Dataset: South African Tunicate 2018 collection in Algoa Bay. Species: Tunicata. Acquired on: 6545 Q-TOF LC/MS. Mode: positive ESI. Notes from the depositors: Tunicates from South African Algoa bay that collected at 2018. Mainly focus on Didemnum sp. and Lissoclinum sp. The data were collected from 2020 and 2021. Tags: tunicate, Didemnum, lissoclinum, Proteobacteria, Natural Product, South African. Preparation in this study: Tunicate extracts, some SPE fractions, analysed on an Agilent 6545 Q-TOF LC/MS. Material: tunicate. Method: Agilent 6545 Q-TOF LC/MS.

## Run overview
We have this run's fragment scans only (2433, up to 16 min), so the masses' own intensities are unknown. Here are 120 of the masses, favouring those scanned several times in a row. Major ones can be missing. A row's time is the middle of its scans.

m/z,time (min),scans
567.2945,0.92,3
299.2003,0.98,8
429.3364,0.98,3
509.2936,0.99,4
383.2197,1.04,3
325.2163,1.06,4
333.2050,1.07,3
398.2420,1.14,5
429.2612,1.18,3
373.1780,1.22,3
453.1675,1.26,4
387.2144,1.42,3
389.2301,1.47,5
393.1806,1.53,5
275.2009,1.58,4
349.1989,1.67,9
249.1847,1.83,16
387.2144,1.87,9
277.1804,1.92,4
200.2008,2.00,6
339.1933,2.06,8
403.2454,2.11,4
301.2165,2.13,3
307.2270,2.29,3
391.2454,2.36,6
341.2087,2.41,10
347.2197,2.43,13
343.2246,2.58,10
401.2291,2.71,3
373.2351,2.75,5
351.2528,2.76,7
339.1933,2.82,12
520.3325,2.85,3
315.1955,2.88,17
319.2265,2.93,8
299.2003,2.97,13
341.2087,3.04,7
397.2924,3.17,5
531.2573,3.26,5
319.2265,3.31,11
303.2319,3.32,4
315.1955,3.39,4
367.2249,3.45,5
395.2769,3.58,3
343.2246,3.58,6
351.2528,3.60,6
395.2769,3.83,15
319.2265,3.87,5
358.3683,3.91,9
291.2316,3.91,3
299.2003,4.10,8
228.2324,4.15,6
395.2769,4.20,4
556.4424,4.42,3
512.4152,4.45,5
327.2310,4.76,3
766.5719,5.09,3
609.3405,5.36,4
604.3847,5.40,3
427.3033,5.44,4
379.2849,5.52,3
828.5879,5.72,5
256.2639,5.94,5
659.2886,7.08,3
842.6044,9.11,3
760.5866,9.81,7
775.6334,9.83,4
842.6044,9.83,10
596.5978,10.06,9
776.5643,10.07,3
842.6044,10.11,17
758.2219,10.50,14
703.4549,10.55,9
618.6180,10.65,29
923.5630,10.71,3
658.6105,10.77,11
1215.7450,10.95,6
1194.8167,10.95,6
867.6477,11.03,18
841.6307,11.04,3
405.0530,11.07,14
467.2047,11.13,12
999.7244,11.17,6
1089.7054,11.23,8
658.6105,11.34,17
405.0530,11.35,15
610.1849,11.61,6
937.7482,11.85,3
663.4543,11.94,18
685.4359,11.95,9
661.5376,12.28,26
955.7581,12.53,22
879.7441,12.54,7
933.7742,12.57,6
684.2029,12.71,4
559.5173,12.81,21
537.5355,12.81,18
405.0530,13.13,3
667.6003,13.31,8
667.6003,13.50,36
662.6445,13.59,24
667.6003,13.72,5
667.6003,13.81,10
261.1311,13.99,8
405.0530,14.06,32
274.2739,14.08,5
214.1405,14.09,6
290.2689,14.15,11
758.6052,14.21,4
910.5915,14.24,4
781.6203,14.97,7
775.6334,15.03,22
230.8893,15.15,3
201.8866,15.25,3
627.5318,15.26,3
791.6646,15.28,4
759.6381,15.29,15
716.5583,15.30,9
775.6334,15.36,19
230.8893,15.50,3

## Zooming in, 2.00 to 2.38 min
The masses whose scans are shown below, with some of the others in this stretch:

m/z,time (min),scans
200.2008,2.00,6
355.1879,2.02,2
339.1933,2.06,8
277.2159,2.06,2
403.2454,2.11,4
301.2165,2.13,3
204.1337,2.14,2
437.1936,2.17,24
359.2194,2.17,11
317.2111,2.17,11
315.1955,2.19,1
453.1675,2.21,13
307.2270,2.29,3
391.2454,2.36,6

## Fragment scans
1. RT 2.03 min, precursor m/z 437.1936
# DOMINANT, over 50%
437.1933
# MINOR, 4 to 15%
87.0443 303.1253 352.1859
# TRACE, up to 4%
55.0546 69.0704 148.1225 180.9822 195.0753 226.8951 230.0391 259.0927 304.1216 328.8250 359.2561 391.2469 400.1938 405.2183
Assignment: Composition C24H30NaO6+; not identified further. This scan alone may not settle the call.

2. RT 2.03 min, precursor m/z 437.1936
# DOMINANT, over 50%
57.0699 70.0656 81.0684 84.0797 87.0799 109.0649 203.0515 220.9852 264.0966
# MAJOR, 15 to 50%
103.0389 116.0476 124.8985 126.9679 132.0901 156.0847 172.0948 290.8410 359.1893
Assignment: By mass alone: 109.0649 C7H9O+, 103.0389 C4H7O3+, 70.0656 C4H8N+, 57.0699 C4H9+.

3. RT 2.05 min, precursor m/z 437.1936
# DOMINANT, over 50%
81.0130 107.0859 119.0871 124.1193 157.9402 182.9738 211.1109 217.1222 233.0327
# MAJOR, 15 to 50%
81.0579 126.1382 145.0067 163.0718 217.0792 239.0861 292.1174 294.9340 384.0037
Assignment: Best ion formula, uncertain: C24H30NaO6+. This scan alone may not settle the call. Some main peaks are unassigned, so the spectrum may be mixed.

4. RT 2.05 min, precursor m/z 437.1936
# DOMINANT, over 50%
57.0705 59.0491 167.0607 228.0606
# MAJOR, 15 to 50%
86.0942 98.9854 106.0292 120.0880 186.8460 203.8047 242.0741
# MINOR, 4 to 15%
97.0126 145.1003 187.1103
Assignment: Best ion formula, uncertain: C24H30NaO6+. This scan alone may not settle the call.

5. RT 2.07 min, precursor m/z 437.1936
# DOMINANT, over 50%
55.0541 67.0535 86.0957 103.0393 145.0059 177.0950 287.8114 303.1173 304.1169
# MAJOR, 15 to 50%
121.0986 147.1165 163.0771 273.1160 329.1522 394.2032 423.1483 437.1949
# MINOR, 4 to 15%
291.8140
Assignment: By mass alone: 147.1165 C11H15+, 103.0393 C4H7O3+, 86.0957 C5H12N+, 67.0535 C5H7+, 55.0541 C4H7+.

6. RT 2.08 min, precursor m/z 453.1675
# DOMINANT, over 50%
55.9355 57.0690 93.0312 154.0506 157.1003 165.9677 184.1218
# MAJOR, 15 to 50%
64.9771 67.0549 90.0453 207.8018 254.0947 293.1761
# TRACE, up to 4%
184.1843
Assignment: By mass alone: 157.1003 C12H13+, 154.0506 C7H8NO3+, 67.0549 C5H7+, 57.0690 C4H9+.

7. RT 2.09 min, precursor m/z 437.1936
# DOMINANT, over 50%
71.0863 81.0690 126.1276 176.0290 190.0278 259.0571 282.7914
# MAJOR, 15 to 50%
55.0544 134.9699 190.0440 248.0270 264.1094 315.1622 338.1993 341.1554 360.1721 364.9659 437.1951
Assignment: Best ion formula, uncertain: C24H30NaO6+. This scan alone may not settle the call. (p = 0.80).
Fragment ions:
- 437.1951: precursor
- 360.1721: C24H24O3+•
- 259.0571: C12H12NaO5+
- 81.0690: C6H9+
- 71.0863: C5H11+
- 55.0544: C4H7+

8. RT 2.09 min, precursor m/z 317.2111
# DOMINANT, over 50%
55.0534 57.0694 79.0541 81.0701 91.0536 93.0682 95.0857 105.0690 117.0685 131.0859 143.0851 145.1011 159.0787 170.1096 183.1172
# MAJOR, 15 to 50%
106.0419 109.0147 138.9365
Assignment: Composition C20H29O3+; not identified further. (p = 1.00).
Fragment ions:
- 183.1172: C14H15+
- 170.1096: C13H14+•
- 145.1011: C11H13+
- 143.0851: C11H11+
- 131.0859: C10H11+
- 106.0419: C7H6O+•
- 105.0690: C8H9+
- 95.0857: C7H11+
- 91.0536: C7H7+
- 81.0701: C6H9+
- 79.0541: C6H7+
- 57.0694: C4H9+
- 55.0534: C4H7+

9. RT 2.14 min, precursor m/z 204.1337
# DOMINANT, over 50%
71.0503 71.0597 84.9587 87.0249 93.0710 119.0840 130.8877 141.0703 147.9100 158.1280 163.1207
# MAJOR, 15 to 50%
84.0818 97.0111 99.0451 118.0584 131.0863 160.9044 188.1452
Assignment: Best ion formula, uncertain: C8H18N3O3+. The call may need more than this one scan. Some main peaks are unassigned, so the spectrum may be mixed.

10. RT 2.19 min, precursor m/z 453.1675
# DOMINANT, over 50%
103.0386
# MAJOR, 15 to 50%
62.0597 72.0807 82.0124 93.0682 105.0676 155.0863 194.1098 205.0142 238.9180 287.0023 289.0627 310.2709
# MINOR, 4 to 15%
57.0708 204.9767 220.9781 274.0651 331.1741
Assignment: By mass alone: 155.0863 C12H11+, 103.0386 C4H7O3+, 72.0807 C4H10N+, 62.0597 C2H8NO+.

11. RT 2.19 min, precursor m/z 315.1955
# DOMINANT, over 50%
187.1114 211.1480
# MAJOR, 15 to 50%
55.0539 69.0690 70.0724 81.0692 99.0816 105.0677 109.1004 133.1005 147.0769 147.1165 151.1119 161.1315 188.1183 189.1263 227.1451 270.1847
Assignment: Composition C20H27O3+; not identified further. (p = 0.99).
Fragment ions:
- 211.1480: C16H19+
- 189.1263: C13H17O+
- 187.1114: C13H15O+
- 161.1315: C12H17+
- 151.1119: C10H15O+
- 147.1165: C11H15+
- 133.1005: C10H13+
- 109.1004: C8H13+
- 81.0692: C6H9+
- 69.0690: C5H9+
- 55.0539: C4H7+

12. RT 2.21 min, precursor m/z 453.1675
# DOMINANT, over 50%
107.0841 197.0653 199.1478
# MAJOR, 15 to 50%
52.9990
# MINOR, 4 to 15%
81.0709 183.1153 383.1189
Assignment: Best ion formula, uncertain: C24H30KO6+. Another ion of the same compound would help confirm this.

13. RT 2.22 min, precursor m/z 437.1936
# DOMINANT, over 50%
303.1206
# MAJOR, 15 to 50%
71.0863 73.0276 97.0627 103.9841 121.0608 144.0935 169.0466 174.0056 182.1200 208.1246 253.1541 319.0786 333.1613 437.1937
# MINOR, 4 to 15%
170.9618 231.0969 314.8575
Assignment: [M+Na]+ of C24H30O6; a weak lead is Dimethyldibenzylidene sorbitol, Cc1ccc(C2OC3COC(c4ccc(C)c(C)c4)OC3C(C(O)CO)O2)cc1C or something close to it. This scan alone may not settle the call. (p = 0.51).
Possible structures for C24H30O6 [M+Na]+ (probability):
- Dimethyldibenzylidene sorbitol, Cc1ccc(C2OC3COC(c4ccc(C)c(C)c4)OC3C(C(O)CO)O2)cc1C (32%)
- CCc1ccc(C2OC3COC(c4ccc(CC)cc4)OC3C(C(O)CO)O2)cc1 (10%)
- Cc1ccc(C2OC3COC(c4ccc(C)cc4C)OC3C(C(O)CO)O2)c(C)c1 (3%)
- something else (55%)
Fragment ions:
- 437.1937: precursor
- 303.1206: C15H20NaO5+
- 208.1246: C16H16+•
- 169.0466: C6H10NaO4+
- 144.0935: C11H12+•
- 97.0627: C4H10NaO+
- 73.0276: C3H5O2+
- 71.0863: C5H11+

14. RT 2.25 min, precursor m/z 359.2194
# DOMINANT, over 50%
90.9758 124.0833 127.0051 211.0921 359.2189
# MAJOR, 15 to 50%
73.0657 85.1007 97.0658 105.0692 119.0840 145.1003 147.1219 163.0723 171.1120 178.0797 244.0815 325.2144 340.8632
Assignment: Likely formula C20H32O4 ([M+Na]+, ion C20H32NaO4+). Some main peaks are unassigned, so the spectrum may be mixed.

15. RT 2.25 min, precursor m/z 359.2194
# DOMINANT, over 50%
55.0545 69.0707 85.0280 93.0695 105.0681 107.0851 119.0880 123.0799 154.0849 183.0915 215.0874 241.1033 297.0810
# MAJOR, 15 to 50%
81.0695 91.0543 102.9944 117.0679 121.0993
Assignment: Likely formula C20H32O4 ([M+Na]+, ion C20H32NaO4+). (p = 0.72).
Possible structures for C20H32O4 [M+Na]+ (probability):
- Prostaglandin A1, CCCCCC(O)C=CC1C=CC(=O)C1CCCCCCC(=O)O (17%)
- something else (83%)
Fragment ions:
- 123.0799: C8H11O+
- 107.0851: C8H11+
- 93.0695: C7H9+
- 91.0543: C7H7+
- 85.0280: C4H5O2+
- 81.0695: C6H9+
- 69.0707: C5H9+
- 55.0545: C4H7+

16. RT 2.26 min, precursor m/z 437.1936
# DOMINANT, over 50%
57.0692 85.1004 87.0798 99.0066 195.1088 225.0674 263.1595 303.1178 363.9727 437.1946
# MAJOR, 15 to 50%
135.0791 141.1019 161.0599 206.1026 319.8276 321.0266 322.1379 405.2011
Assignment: Best ion formula, uncertain: C24H30NaO6+. This scan alone may not settle the call.

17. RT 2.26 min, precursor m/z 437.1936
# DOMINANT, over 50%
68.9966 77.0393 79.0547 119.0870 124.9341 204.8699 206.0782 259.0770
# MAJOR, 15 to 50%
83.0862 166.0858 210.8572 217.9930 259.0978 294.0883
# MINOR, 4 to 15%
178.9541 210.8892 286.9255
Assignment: Best ion formula, uncertain: C24H30NaO6+. This scan alone may not settle the call.

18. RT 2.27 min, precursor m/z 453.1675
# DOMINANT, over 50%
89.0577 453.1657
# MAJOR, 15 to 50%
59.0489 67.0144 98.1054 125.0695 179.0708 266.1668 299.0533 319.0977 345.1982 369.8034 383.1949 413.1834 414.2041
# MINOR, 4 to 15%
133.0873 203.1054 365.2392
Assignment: Best ion formula, uncertain: C24H30KO6+. Another ion of the same compound would help confirm this.

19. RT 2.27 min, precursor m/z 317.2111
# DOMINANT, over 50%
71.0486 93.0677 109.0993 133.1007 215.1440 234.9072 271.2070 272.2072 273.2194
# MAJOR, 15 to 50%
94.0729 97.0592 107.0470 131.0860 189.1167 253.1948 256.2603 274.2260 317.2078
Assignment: Composition C20H29O3+; not identified further.

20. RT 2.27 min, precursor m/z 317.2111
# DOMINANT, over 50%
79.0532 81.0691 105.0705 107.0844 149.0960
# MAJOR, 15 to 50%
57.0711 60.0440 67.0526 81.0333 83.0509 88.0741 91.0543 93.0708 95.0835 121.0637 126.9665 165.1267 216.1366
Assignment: Likely formula C20H28O3 ([M+H]+, ion C20H29O3+). (p = 0.81).
Possible structures for C20H28O3 [M+H]+ (probability):
- Cinerin i, CC=CCC1=C(C)C(OC(=O)C2C(C=C(C)C)C2(C)C)CC1=O (20%)
- something else (80%)
Fragment ions:
- 165.1267: C11H17O+
- 149.0960: C10H13O+
- 121.0637: C8H9O+
- 105.0705: C8H9+
- 93.0708: C7H9+
- 91.0543: C7H7+
- 81.0691: C6H9+
- 81.0333: C5H5O+
- 79.0532: C6H7+

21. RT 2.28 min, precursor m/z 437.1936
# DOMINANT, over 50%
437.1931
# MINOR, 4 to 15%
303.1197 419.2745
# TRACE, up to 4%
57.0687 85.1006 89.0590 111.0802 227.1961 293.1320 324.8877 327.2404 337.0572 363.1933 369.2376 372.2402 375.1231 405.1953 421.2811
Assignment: Best ion formula, uncertain: C24H30NaO6+. This scan alone may not settle the call.

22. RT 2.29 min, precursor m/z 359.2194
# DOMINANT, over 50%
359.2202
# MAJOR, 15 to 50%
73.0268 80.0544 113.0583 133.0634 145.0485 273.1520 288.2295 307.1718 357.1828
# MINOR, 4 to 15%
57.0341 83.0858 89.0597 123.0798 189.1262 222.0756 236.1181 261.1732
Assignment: Best ion formula, uncertain: C20H32NaO4+. This scan alone may not settle the call.

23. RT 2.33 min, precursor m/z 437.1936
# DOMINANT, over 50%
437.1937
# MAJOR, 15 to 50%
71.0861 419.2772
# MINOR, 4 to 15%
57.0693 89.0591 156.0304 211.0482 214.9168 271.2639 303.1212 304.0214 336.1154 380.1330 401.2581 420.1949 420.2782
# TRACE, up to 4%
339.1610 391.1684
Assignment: Best ion formula, uncertain: C24H30NaO6+.

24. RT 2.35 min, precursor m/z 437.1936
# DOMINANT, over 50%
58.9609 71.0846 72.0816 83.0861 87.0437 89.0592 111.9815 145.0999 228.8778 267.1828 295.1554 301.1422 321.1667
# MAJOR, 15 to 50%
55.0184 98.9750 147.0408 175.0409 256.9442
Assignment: Best ion formula, uncertain: C24H30NaO6+.

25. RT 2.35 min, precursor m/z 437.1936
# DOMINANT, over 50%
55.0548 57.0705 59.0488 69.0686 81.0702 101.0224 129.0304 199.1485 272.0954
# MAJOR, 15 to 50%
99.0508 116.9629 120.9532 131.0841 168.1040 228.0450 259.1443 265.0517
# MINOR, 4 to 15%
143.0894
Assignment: Best ion formula, uncertain: C24H30NaO6+. This scan alone may not settle the call. (p = 0.87).
Fragment ions:
- 199.1485: C15H19+
- 129.0304: C7H6NaO+
- 101.0224: C4H5O3+
- 81.0702: C6H9+
- 59.0488: C3H7O+
- 57.0705: C4H9+
- 55.0548: C4H7+

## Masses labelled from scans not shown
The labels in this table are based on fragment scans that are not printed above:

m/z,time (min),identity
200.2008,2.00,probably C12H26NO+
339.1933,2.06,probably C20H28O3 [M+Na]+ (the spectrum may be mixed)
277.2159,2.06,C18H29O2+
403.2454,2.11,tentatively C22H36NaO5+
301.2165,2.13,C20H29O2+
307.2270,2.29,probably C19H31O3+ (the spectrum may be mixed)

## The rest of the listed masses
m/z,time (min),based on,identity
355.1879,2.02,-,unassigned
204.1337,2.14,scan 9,tentatively C8H18N3O3+ (the spectrum may be mixed)
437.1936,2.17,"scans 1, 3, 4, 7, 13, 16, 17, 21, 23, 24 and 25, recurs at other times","tentatively Dimethyldibenzylidene sorbitol or an isomer, C24H30O6 [M+Na]+ (perhaps background, or a peak's tail)"
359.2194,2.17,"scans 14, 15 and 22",probably C20H32O4 [M+Na]+ (the spectrum may be mixed)
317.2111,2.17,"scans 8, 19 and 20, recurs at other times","probably C20H28O3 [M+H]+ (perhaps background, or a peak's tail)"
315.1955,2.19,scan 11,C20H27O3+
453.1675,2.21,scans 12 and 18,tentatively C24H30KO6+
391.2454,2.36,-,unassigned